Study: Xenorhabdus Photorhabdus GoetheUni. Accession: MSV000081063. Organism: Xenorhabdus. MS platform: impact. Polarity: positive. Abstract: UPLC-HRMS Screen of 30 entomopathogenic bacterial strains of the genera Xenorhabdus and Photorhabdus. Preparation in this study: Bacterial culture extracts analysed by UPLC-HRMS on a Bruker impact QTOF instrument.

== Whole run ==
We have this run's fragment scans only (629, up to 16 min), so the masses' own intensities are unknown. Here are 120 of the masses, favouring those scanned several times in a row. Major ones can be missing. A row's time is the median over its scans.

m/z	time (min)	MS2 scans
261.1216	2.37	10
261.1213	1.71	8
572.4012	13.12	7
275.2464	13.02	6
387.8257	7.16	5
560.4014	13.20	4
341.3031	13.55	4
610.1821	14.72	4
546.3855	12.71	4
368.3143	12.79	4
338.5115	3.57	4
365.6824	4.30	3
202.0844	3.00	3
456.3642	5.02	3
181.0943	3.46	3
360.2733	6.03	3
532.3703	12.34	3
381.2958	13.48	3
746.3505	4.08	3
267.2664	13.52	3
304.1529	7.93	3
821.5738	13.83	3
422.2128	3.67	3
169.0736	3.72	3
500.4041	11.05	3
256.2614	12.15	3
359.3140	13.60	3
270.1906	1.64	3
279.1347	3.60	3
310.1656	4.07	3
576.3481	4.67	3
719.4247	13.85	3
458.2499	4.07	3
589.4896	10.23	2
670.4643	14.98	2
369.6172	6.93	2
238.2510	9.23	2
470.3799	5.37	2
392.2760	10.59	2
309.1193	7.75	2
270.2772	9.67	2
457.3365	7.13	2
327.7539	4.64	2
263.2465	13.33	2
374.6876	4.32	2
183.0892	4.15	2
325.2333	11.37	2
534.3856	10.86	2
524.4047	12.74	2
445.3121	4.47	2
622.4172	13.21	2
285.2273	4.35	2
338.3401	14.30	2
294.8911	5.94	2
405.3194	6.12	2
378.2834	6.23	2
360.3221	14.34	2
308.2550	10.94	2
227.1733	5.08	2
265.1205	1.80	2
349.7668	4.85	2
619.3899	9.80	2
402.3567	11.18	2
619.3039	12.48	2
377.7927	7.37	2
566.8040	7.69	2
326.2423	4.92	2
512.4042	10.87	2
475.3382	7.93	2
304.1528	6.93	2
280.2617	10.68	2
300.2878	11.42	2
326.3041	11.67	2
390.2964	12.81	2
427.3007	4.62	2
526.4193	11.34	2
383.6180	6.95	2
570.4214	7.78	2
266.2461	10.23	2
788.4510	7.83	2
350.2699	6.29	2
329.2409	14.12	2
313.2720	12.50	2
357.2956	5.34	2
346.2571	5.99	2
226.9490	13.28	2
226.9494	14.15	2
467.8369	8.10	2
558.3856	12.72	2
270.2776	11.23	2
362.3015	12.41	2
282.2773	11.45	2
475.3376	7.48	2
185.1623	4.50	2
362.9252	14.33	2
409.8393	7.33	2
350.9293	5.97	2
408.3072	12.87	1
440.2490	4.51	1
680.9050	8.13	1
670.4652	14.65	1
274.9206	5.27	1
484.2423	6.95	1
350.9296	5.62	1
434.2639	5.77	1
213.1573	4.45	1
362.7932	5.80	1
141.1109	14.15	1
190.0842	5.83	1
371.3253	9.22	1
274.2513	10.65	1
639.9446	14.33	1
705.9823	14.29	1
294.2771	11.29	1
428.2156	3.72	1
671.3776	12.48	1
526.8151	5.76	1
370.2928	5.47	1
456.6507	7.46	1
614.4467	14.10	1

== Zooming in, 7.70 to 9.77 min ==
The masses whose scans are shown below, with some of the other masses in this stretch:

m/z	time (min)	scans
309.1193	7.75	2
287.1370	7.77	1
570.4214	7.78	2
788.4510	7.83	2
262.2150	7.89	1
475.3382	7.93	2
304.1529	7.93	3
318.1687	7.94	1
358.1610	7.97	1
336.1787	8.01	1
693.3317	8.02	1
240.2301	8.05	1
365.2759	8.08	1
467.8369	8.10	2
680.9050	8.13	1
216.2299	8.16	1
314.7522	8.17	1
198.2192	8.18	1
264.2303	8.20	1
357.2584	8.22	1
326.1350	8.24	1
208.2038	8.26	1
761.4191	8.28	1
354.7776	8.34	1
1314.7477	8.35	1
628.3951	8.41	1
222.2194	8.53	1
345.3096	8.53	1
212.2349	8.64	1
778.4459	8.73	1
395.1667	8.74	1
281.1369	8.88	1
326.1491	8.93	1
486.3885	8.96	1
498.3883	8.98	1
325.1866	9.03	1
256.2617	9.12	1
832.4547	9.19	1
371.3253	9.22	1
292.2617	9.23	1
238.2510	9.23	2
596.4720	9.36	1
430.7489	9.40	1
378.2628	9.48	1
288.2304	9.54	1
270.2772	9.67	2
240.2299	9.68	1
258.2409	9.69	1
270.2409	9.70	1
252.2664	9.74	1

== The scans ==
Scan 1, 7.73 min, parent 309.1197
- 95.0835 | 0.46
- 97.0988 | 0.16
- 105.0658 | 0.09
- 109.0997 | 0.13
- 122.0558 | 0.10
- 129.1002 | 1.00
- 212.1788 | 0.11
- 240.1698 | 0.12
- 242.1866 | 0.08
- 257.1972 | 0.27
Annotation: Fragments with one fitting formula: 97.0988 C7H13+. No formula scored well. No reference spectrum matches.

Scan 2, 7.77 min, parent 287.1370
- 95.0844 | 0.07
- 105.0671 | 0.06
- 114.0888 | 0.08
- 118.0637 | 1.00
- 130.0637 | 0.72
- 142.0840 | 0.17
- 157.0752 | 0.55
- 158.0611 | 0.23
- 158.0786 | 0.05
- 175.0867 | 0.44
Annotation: Formula only (level 4): C16H18N2O3, [M+H]+.
Peaks:
- 175.0867 = C10H11N2O+
- 157.0752 = C10H9N2+
- 142.0840 = C7H12NO2+
- 130.0637 = C9H8N+
- 118.0637 = C8H8N+
- 114.0888 = C6H12NO+
- 105.0671 = C8H9+
- 95.0844 = C7H11+

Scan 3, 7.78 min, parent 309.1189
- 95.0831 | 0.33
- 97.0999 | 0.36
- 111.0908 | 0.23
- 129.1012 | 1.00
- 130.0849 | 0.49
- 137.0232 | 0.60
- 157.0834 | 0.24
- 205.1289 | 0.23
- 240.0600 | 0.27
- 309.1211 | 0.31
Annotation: Elutes with scan 2, and together they fit one molecule, C16H18N2O3, as [M+H]+ there and [M+Na]+ here. Going by this scan only: Fragments with one fitting formula: 97.0999 C7H13+. No formula scored well. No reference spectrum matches.

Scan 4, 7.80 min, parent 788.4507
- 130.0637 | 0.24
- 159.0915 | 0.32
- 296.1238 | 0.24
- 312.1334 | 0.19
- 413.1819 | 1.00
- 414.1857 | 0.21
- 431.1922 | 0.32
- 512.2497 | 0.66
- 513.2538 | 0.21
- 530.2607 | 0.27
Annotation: Likely formula C39H61N7O10 ([M+H]+, ion C39H62N7O10+). Estimated probability 0.77.
Peaks:
- 159.0915 = C10H11N2+
- 130.0637 = C9H8N+

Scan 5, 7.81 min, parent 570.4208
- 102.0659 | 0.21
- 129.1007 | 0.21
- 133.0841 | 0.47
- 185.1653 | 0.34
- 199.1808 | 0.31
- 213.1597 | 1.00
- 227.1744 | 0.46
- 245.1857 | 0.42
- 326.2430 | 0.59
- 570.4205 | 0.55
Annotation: Likely formula C29H55N5O6 ([M+H]+, ion C29H56N5O6+). Estimated probability 0.92. Likely class: Carboxylic acids and derivatives.
Peaks:
- 570.4205 = C29H56N5O6+ (precursor)
- 326.2430 = C17H32N3O3+
- 227.1744 = C12H23N2O2+
- 199.1808 = C11H23N2O+
- 102.0659 = C3H8N3O+

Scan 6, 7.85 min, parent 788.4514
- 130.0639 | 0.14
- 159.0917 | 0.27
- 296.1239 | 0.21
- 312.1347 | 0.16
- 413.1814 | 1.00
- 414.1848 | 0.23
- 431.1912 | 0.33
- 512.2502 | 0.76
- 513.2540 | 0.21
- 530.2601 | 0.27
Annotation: Likely formula C39H61N7O10 ([M+H]+, ion C39H62N7O10+). Estimated probability 0.77.
Peaks:
- 159.0917 = C10H11N2+
- 130.0639 = C9H8N+

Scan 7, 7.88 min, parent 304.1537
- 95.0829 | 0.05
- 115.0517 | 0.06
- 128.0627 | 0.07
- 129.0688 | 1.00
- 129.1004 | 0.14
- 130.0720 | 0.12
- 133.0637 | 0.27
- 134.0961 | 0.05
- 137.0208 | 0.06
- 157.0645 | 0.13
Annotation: Tentative composition C17H22NO4+. A better scan would help confirm this. Estimated probability 0.60.
Peaks:
- 157.0645 = C11H9O+
- 137.0208 = C7H5O3+
- 134.0961 = C9H12N+
- 133.0637 = C9H9O+
- 129.0688 = C10H9+
- 115.0517 = C9H7+
- 95.0829 = C7H11+

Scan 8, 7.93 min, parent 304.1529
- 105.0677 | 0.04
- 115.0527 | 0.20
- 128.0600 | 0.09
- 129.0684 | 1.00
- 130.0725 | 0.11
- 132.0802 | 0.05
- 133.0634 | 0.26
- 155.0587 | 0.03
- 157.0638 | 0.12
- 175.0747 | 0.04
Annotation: Tentative composition C17H22NO4+. A better scan would help confirm this. Estimated probability 0.78.
Peaks:
- 175.0747 = C11H11O2+
- 157.0638 = C11H9O+
- 133.0634 = C9H9O+
- 132.0802 = C9H10N+
- 129.0684 = C10H9+
- 115.0527 = C9H7+
- 105.0677 = C8H9+

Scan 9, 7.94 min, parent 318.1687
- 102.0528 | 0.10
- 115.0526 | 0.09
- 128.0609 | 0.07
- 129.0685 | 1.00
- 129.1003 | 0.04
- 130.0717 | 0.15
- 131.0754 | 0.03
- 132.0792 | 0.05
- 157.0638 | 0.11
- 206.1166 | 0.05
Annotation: Ion formula C18H24NO4+; adduct and structure open. Estimated probability 0.99.
Peaks:
- 206.1166 = C12H16NO2+
- 157.0638 = C11H9O+
- 132.0792 = C9H10N+
- 129.0685 = C10H9+
- 115.0526 = C9H7+
- 102.0528 = C4H8NO2+

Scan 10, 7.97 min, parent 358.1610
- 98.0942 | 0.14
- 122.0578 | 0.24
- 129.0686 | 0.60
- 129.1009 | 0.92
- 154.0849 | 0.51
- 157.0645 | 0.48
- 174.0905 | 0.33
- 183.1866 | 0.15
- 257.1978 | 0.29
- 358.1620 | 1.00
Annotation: Tentative composition C18H25NNaO5+. The call may need more than this one scan. Estimated probability 0.68.
Peaks:
- 358.1620 = C18H25NNaO5+ (precursor)
- 174.0905 = C11H12NO+
- 157.0645 = C11H9O+
- 154.0849 = C8H12NO2+
- 129.0686 = C10H9+
- 98.0942 = C6H12N+

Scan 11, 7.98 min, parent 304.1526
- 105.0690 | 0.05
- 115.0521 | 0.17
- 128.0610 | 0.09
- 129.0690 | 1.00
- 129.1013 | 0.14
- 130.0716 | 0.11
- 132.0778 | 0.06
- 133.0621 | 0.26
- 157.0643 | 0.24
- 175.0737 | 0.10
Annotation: Tentative composition C17H22NO4+. A better scan would help confirm this. Estimated probability 0.79.
Peaks:
- 175.0737 = C11H11O2+
- 157.0643 = C11H9O+
- 133.0621 = C9H9O+
- 132.0778 = C9H10N+
- 129.0690 = C10H9+
- 115.0521 = C9H7+
- 105.0690 = C8H9+

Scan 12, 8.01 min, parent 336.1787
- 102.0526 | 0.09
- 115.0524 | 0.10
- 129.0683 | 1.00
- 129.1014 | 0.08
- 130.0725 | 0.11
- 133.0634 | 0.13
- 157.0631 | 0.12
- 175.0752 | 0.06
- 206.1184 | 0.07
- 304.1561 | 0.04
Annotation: Tentative composition C18H26NO5+. Estimated probability 0.66.
Peaks:
- 175.0752 = C11H11O2+
- 157.0631 = C11H9O+
- 133.0634 = C9H9O+
- 129.0683 = C10H9+
- 115.0524 = C9H7+
- 102.0526 = C4H8NO2+

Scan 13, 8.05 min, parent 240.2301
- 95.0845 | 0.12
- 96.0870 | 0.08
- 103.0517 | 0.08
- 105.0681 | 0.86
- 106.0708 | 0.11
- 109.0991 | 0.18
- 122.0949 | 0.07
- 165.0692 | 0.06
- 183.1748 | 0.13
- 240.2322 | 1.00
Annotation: Tentative composition C15H30NO+. Estimated probability 0.57.
Peaks:
- 240.2322 = C15H30NO+ (precursor)
- 122.0949 = C8H12N+
- 109.0991 = C8H13+
- 105.0681 = C8H9+
- 95.0845 = C7H11+

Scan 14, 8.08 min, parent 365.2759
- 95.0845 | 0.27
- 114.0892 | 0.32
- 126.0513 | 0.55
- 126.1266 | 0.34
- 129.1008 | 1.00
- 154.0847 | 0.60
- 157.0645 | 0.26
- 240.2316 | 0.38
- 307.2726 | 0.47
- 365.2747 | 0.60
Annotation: [M+Na]+ of C19H38N2O3; a weak lead is Lauramidopropyl betaine, CCCCCCCCCCCC(=O)NCCC[N+](C)(C)CC(=O)[O-] or something close to it. Estimated probability 0.58.
Peaks:
- 365.2747 = C19H38N2NaO3+ (precursor)
- 240.2316 = C15H30NO+
- 154.0847 = C8H12NO2+
- 126.1266 = C8H16N+
- 126.0513 = C4H9NNaO2+
- 114.0892 = C6H12NO+
- 95.0845 = C7H11+

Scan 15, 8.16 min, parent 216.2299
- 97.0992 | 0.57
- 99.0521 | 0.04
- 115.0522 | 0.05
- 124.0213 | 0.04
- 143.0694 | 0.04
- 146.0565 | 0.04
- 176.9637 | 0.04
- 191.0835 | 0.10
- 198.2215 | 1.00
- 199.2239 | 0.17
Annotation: Tentatively the lipid SPB 13:0;O (C13H29NO, [M+H]+). A better scan would help confirm this. Estimated probability 0.53.
Peaks:
- 198.2215 = C13H28N+ (loss of H2O)
- 97.0992 = C7H13+

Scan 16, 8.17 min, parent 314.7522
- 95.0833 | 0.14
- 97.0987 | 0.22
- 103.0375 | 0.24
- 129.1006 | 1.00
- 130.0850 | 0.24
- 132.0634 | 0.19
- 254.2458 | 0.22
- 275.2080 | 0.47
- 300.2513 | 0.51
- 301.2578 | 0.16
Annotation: Fragments with one fitting formula: 103.0375 C4H7O3+, 97.0987 C7H13+. No formula scored well. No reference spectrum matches.

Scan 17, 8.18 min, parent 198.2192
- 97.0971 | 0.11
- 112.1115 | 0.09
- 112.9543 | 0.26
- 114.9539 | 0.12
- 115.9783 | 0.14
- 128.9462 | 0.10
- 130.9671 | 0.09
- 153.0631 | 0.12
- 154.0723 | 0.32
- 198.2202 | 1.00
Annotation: Tentative composition C13H28N+. A better scan would help confirm this. Some main peaks are unassigned, so the spectrum may be mixed.

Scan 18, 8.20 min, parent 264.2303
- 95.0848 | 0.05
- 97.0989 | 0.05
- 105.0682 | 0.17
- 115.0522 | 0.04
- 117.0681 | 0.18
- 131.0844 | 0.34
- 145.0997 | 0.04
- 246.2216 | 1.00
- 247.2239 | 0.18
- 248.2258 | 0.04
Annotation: Likely formula C17H29NO ([M+H]+, ion C17H30NO+). Estimated probability 0.98.
Peaks:
- 246.2216 = C17H28N+ (loss of H2O)
- 131.0844 = C10H11+
- 117.0681 = C9H9+
- 105.0682 = C8H9+
- 97.0989 = C7H13+
- 95.0848 = C7H11+

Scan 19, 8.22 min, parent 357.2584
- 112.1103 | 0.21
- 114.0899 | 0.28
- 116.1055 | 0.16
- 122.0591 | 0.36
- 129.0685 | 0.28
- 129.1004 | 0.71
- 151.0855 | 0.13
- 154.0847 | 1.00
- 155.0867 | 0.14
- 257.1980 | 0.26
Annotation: Fragments with one fitting formula: 112.1103 C7H14N+. No formula scored well. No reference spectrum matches.

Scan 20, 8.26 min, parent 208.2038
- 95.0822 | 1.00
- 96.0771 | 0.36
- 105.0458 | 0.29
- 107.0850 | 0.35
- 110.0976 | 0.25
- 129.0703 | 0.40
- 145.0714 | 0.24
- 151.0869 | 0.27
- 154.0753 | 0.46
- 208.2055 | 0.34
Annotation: Fragments with one fitting formula: 107.0850 C8H11+. No formula scored well. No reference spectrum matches.

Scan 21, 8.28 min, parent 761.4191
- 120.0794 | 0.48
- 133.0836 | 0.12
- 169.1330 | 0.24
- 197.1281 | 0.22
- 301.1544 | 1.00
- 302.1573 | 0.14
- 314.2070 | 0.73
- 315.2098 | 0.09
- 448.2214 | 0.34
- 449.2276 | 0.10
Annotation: Likely xentrivalpeptide Q, CC(C)C(NC(=O)Cc1ccccc1)C(=O)NC1C(=O)NC(Cc2ccccc2)C(=O)N2CCCC2C(=O)NC(C(C)C)C(=O)NC(C(C)C)C(=O)OC1C or a close isomer (C41H56N6O8, [M+H]+). Estimated probability 0.83.
Candidates for C41H56N6O8 [M+H]+, with the chance of each:
- xentrivalpeptide Q, CC(C)C(NC(=O)Cc1ccccc1)C(=O)NC1C(=O)NC(Cc2ccccc2)C(=O)N2CCCC2C(=O)NC(C(C)C)C(=O)NC(C(C)C)C(=O)OC1C, p=25%
- not listed, p=75%
Peaks:
- 197.1281 = C10H17N2O2+
- 169.1330 = C9H17N2O+
- 120.0794 = C8H10N+

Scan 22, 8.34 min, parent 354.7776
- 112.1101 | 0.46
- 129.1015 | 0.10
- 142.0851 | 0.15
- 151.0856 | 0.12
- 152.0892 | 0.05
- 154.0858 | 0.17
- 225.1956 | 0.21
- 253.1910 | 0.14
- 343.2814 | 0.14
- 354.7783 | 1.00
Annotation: Fragments with one fitting formula: 112.1101 C7H14N+. No formula scored well. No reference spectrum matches.

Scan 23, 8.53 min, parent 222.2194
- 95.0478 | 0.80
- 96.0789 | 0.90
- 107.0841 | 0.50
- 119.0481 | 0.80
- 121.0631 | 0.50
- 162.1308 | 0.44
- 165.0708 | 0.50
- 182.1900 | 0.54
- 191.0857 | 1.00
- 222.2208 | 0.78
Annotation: Tentative composition C15H28N+. A better scan would help confirm this. Some main peaks are unassigned, so the spectrum may be mixed.

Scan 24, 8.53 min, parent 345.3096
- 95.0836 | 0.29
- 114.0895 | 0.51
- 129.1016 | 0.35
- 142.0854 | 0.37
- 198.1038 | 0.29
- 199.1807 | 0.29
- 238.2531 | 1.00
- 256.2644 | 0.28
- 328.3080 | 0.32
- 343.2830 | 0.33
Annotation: Likely formula C19H40N2O3 ([M+H]+, ion C19H41N2O3+). A better scan would help confirm this. Estimated probability 0.71.
Peaks:
- 238.2531 = C16H32N+
- 199.1807 = C11H23N2O+
- 142.0854 = C7H12NO2+
- 114.0895 = C6H12NO+
- 95.0836 = C7H11+

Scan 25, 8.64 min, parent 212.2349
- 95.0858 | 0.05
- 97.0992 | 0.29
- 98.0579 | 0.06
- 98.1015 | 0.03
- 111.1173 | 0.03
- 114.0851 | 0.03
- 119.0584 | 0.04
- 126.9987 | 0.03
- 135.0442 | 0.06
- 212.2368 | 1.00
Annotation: Tentative composition C14H30N+. A better scan would help confirm this. Estimated probability 0.81.
Peaks:
- 212.2368 = C14H30N+ (precursor)
- 111.1173 = C8H15+
- 97.0992 = C7H13+
- 95.0858 = C7H11+

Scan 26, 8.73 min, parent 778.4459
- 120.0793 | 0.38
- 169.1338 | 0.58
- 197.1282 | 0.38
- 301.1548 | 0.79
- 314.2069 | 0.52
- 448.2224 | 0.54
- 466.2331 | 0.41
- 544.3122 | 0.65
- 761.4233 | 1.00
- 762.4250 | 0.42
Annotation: Likely xentrivalpeptide Q, CC(C)C(NC(=O)Cc1ccccc1)C(=O)NC1C(=O)NC(Cc2ccccc2)C(=O)N2CCCC2C(=O)NC(C(C)C)C(=O)NC(C(C)C)C(=O)OC1C or a close isomer (C41H56N6O8, [M+NH4]+). Estimated probability 0.76.
Peaks:
- 761.4233 = C41H57N6O8+ (loss of NH3)
- 197.1282 = C10H17N2O2+
- 169.1338 = C9H17N2O+
- 120.0793 = C8H10N+

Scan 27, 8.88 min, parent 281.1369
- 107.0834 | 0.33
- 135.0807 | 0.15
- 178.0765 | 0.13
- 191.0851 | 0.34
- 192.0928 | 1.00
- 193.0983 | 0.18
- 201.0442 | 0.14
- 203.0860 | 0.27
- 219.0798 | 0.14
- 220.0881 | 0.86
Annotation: Tentative composition C15H21O5+. A better scan would help confirm this. Estimated probability 0.79.
Peaks:
- 191.0851 = C15H11+
- 135.0807 = C9H11O+
- 107.0834 = C8H11+

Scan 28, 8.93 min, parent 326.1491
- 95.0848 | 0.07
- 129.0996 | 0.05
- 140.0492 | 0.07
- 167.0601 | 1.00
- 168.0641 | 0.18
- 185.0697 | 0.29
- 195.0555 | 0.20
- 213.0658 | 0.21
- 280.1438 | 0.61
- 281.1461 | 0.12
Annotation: Likely formula C18H19N3O3 ([M+H]+, ion C18H20N3O3+). Estimated probability 0.96.
Candidates for C18H19N3O3 [M+H]+, with the chance of each:
- CCC(C)C(NC(=O)c1cc2c(cn1)[nH]c1ccccc12)C(=O)O, p=12%
- CCC(C)C(NC(=O)c1nccc2c1[nH]c1ccccc12)C(=O)O (in silico), p=9%
- CC(C)CC(NC(=O)c1cc2c(cn1)[nH]c1ccccc12)C(=O)O, p=5%
- not listed, p=74%
Peaks:
- 280.1438 = C17H18N3O+ (loss of CH2O2)
- 195.0555 = C12H7N2O+
- 185.0697 = C11H9N2O+
- 167.0601 = C11H7N2+
- 140.0492 = C10H6N+
- 95.0848 = C7H11+

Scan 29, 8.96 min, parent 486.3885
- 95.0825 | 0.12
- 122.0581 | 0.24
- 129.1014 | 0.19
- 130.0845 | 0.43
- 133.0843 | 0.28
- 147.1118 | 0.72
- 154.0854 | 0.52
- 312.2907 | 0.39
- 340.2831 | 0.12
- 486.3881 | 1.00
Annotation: Likely formula C26H51N3O5 ([M+H]+, ion C26H52N3O5+). A better scan would help confirm this. Estimated probability 0.86.
Candidates for C26H51N3O5 [M+H]+, with the chance of each:
- CCCCCCCCCCCC(O)CC(=O)NC(C(=O)NC(CCCCN)C(=O)O)C(C)CC (in silico), p=8%
- CCCCCCCCCCCC(O)CC(=O)NC(CC(C)C)C(=O)NC(CCCCN)C(=O)O (in silico), p=3%
- not listed, p=89%
Peaks:
- 486.3881 = C26H52N3O5+ (precursor)
- 340.2831 = C20H38NO3+
- 154.0854 = C8H12NO2+
- 147.1118 = C6H15N2O2+
- 130.0845 = C6H12NO2+
- 122.0581 = C7H8NO+

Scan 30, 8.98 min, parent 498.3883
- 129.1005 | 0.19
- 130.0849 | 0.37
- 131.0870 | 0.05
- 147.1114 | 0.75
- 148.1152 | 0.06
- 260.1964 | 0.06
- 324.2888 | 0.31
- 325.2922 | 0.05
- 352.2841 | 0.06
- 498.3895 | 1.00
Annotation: Likely formula C27H51N3O5 ([M+H]+, ion C27H52N3O5+). Estimated probability 0.80.
Peaks:
- 498.3895 = C27H52N3O5+ (precursor)
- 324.2888 = C20H38NO2+
- 147.1114 = C6H15N2O2+
- 130.0849 = C6H12NO2+

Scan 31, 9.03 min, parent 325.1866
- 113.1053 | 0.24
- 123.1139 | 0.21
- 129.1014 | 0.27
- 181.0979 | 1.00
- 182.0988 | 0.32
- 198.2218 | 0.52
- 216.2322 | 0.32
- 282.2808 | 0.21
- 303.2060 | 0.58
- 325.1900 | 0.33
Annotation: Fragments with one fitting formula: 113.1053 C6H13N2+. No formula scored well. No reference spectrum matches.

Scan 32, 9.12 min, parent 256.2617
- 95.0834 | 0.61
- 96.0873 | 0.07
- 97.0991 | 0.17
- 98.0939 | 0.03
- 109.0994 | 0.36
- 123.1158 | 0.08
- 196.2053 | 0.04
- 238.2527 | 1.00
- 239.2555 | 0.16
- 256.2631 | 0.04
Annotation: Tentative composition C16H34NO+. A better scan would help confirm this. Estimated probability 0.83.
Peaks:
- 256.2631 = C16H34NO+ (precursor)
- 238.2527 = C16H32N+ (loss of H2O)
- 123.1158 = C9H15+
- 109.0994 = C8H13+
- 97.0991 = C7H13+
- 95.0834 = C7H11+

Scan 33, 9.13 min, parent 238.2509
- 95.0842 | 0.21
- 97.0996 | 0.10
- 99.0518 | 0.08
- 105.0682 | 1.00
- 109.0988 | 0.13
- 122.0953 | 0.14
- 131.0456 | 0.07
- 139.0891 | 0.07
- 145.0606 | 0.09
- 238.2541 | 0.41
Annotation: Tentative composition C16H32N+. Some main peaks are unassigned, so the spectrum may be mixed.

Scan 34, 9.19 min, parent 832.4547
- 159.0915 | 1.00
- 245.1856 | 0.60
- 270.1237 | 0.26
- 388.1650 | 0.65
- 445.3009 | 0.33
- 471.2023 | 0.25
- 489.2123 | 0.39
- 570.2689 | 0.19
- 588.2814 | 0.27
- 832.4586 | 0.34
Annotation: Tentative composition C44H62N7O9+. Estimated probability 0.59.
Peaks:
- 832.4586 = C44H62N7O9+ (precursor)
- 159.0915 = C10H11N2+

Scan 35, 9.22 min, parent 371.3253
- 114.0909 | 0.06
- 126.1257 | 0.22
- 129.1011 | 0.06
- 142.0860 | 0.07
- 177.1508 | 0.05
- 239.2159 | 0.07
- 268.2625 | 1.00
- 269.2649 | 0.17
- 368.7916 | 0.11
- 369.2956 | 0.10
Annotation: Ion formula C21H43N2O3+; adduct and structure open. A better scan would help confirm this. Estimated probability 0.91.
Peaks:
- 268.2625 = C17H34NO+
- 142.0860 = C7H12NO2+
- 126.1257 = C8H16N+
- 114.0909 = C6H12NO+

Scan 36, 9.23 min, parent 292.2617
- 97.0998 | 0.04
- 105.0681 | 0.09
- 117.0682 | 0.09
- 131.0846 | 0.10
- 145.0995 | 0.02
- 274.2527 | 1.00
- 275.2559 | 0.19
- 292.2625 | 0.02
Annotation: Likely formula C19H33NO ([M+H]+, ion C19H34NO+). Estimated probability 0.99.
Peaks:
- 292.2625 = C19H34NO+ (precursor)
- 274.2527 = C19H32N+ (loss of H2O)
- 131.0846 = C10H11+
- 117.0682 = C9H9+
- 105.0681 = C8H9+
- 97.0998 = C7H13+

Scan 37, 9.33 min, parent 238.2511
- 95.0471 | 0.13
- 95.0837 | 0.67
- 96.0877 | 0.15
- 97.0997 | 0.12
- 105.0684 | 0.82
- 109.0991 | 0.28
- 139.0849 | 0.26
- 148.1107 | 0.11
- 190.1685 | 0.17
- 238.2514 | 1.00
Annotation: Likely formula C16H31N ([M+H]+, ion C16H32N+).

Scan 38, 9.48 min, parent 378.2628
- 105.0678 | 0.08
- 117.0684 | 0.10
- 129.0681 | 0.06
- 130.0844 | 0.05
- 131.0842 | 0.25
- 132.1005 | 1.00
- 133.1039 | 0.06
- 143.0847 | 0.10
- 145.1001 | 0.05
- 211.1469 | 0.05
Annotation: Likely formula C22H35NO4 ([M+H]+, ion C22H36NO4+). Estimated probability 0.97.
Peaks:
- 145.1001 = C11H13+
- 143.0847 = C11H11+
- 132.1005 = C6H14NO2+
- 131.0842 = C10H11+
- 130.0844 = C6H12NO2+
- 129.0681 = C10H9+
- 117.0684 = C9H9+
- 105.0678 = C8H9+

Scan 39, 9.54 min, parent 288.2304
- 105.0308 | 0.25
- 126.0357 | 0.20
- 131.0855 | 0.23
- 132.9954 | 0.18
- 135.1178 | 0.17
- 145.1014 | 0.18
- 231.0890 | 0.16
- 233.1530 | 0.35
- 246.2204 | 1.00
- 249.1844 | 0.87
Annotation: Tentative composition C19H30NO+. A better scan would help confirm this. Some main peaks are unassigned, so the spectrum may be mixed.

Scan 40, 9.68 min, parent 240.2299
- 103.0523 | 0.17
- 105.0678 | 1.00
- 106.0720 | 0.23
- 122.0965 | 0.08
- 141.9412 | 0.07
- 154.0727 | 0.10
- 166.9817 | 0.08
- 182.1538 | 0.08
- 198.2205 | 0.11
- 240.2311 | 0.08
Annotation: Ion formula C15H30NO+; adduct and structure open. A better scan would help confirm this. Estimated probability 0.92.
Peaks:
- 240.2311 = C15H30NO+ (precursor)
- 198.2205 = C13H28N+ (loss of C2H2O)
- 182.1538 = C11H20NO+ (loss of C4H10)
- 122.0965 = C8H12N+
- 105.0678 = C8H9+

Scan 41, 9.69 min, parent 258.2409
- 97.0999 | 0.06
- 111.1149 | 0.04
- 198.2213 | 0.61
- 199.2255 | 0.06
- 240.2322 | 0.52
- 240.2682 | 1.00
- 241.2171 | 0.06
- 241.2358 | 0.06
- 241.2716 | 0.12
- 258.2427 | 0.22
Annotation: Likely formula C15H31NO2 ([M+H]+, ion C15H32NO2+). Estimated probability 0.92.
Candidates for C15H31NO2 [M+H]+, with the chance of each:
- Clavaminol N, CC(=O)NC(C)C(O)CCCCCCCC(C)C, p=20%
- N-(11-hydroxy-11-methyldodecyl)acetamide, CC(=O)NCCCCCCCCCCC(C)(C)O (in silico), p=7%
- CCCCCCCCCCC(O)C(C)NC(C)=O (in silico), p=6%
- not listed, p=67%
Peaks:
- 258.2427 = C15H32NO2+ (precursor)
- 240.2322 = C15H30NO+ (loss of H2O)
- 198.2213 = C13H28N+ (loss of C2H4O2)
- 97.0999 = C7H13+

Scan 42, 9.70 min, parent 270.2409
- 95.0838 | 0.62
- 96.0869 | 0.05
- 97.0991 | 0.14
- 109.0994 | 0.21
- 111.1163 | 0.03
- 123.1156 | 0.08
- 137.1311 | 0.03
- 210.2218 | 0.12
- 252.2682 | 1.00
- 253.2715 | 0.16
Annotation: Likely formula C16H31NO2 ([M+H]+, ion C16H32NO2+). Some main peaks are unassigned, so the spectrum may be mixed.

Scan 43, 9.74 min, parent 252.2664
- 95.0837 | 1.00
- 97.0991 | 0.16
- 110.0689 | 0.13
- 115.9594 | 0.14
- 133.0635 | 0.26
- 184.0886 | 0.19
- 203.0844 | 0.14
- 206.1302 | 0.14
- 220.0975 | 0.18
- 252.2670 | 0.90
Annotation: Tentative composition C17H34N+. A better scan would help confirm this. Some main peaks are unassigned, so the spectrum may be mixed.

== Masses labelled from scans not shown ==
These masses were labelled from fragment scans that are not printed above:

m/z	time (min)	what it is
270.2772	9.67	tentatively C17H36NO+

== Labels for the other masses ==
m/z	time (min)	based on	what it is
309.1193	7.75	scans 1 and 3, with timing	probably [M+Na]+ of the molecule that gives 287.1370 (C16H18N2O3)
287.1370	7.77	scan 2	probably C16H18N2O3 [M+H]+
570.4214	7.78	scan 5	probably C29H55N5O6 [M+H]+
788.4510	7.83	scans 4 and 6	probably C39H61N7O10 [M+H]+
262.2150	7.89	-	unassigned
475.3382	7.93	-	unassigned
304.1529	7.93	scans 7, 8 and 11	tentatively C17H22NO4+
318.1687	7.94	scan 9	C18H24NO4+
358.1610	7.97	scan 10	tentatively C18H25NNaO5+
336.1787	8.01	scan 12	tentatively C18H26NO5+
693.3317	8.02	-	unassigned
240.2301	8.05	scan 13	tentatively C15H30NO+
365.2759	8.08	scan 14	tentatively Lauramidopropyl betaine or an isomer, C19H38N2O3 [M+Na]+, usually a lab contaminant
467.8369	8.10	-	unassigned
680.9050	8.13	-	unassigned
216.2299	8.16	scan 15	tentatively SPB 13:0;O, C13H29NO [M+H]+
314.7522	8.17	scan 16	unassigned
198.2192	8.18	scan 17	tentatively C13H28N+ (the spectrum may be mixed)
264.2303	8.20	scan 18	probably C17H29NO [M+H]+
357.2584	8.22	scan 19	unassigned
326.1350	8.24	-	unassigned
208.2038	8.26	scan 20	unassigned
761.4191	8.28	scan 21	likely xentrivalpeptide Q or an isomer, C41H56N6O8 [M+H]+
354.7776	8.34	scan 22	unassigned
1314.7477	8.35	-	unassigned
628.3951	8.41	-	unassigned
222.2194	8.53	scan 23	tentatively C15H28N+ (the spectrum may be mixed)
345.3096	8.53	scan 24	probably C19H40N2O3 [M+H]+
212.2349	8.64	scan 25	tentatively C14H30N+
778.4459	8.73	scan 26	likely xentrivalpeptide Q or an isomer, C41H56N6O8 [M+NH4]+
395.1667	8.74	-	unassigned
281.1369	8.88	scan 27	tentatively C15H21O5+
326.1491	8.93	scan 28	probably C18H19N3O3 [M+H]+
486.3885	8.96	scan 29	probably C26H51N3O5 [M+H]+
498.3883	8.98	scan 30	probably C27H51N3O5 [M+H]+
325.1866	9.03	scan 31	unassigned
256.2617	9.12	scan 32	tentatively C16H34NO+
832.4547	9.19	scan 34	tentatively C44H62N7O9+
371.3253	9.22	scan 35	probably C21H43N2O3+
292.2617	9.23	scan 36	probably C19H33NO [M+H]+
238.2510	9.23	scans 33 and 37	probably C16H31N [M+H]+
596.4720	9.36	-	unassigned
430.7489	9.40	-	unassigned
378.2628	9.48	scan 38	probably C22H35NO4 [M+H]+
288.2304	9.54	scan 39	tentatively C19H30NO+ (the spectrum may be mixed)
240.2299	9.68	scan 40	probably C15H30NO+
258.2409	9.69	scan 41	probably C15H31NO2 [M+H]+
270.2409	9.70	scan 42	probably C16H31NO2 [M+H]+ (the spectrum may be mixed)
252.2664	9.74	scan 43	tentatively C17H34N+ (the spectrum may be mixed)

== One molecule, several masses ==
- At 7.77 min, 2 masses probably come from one molecule, C16H18N2O3: 287.1370 [M+H]+ and 309.1193 [M+Na]+.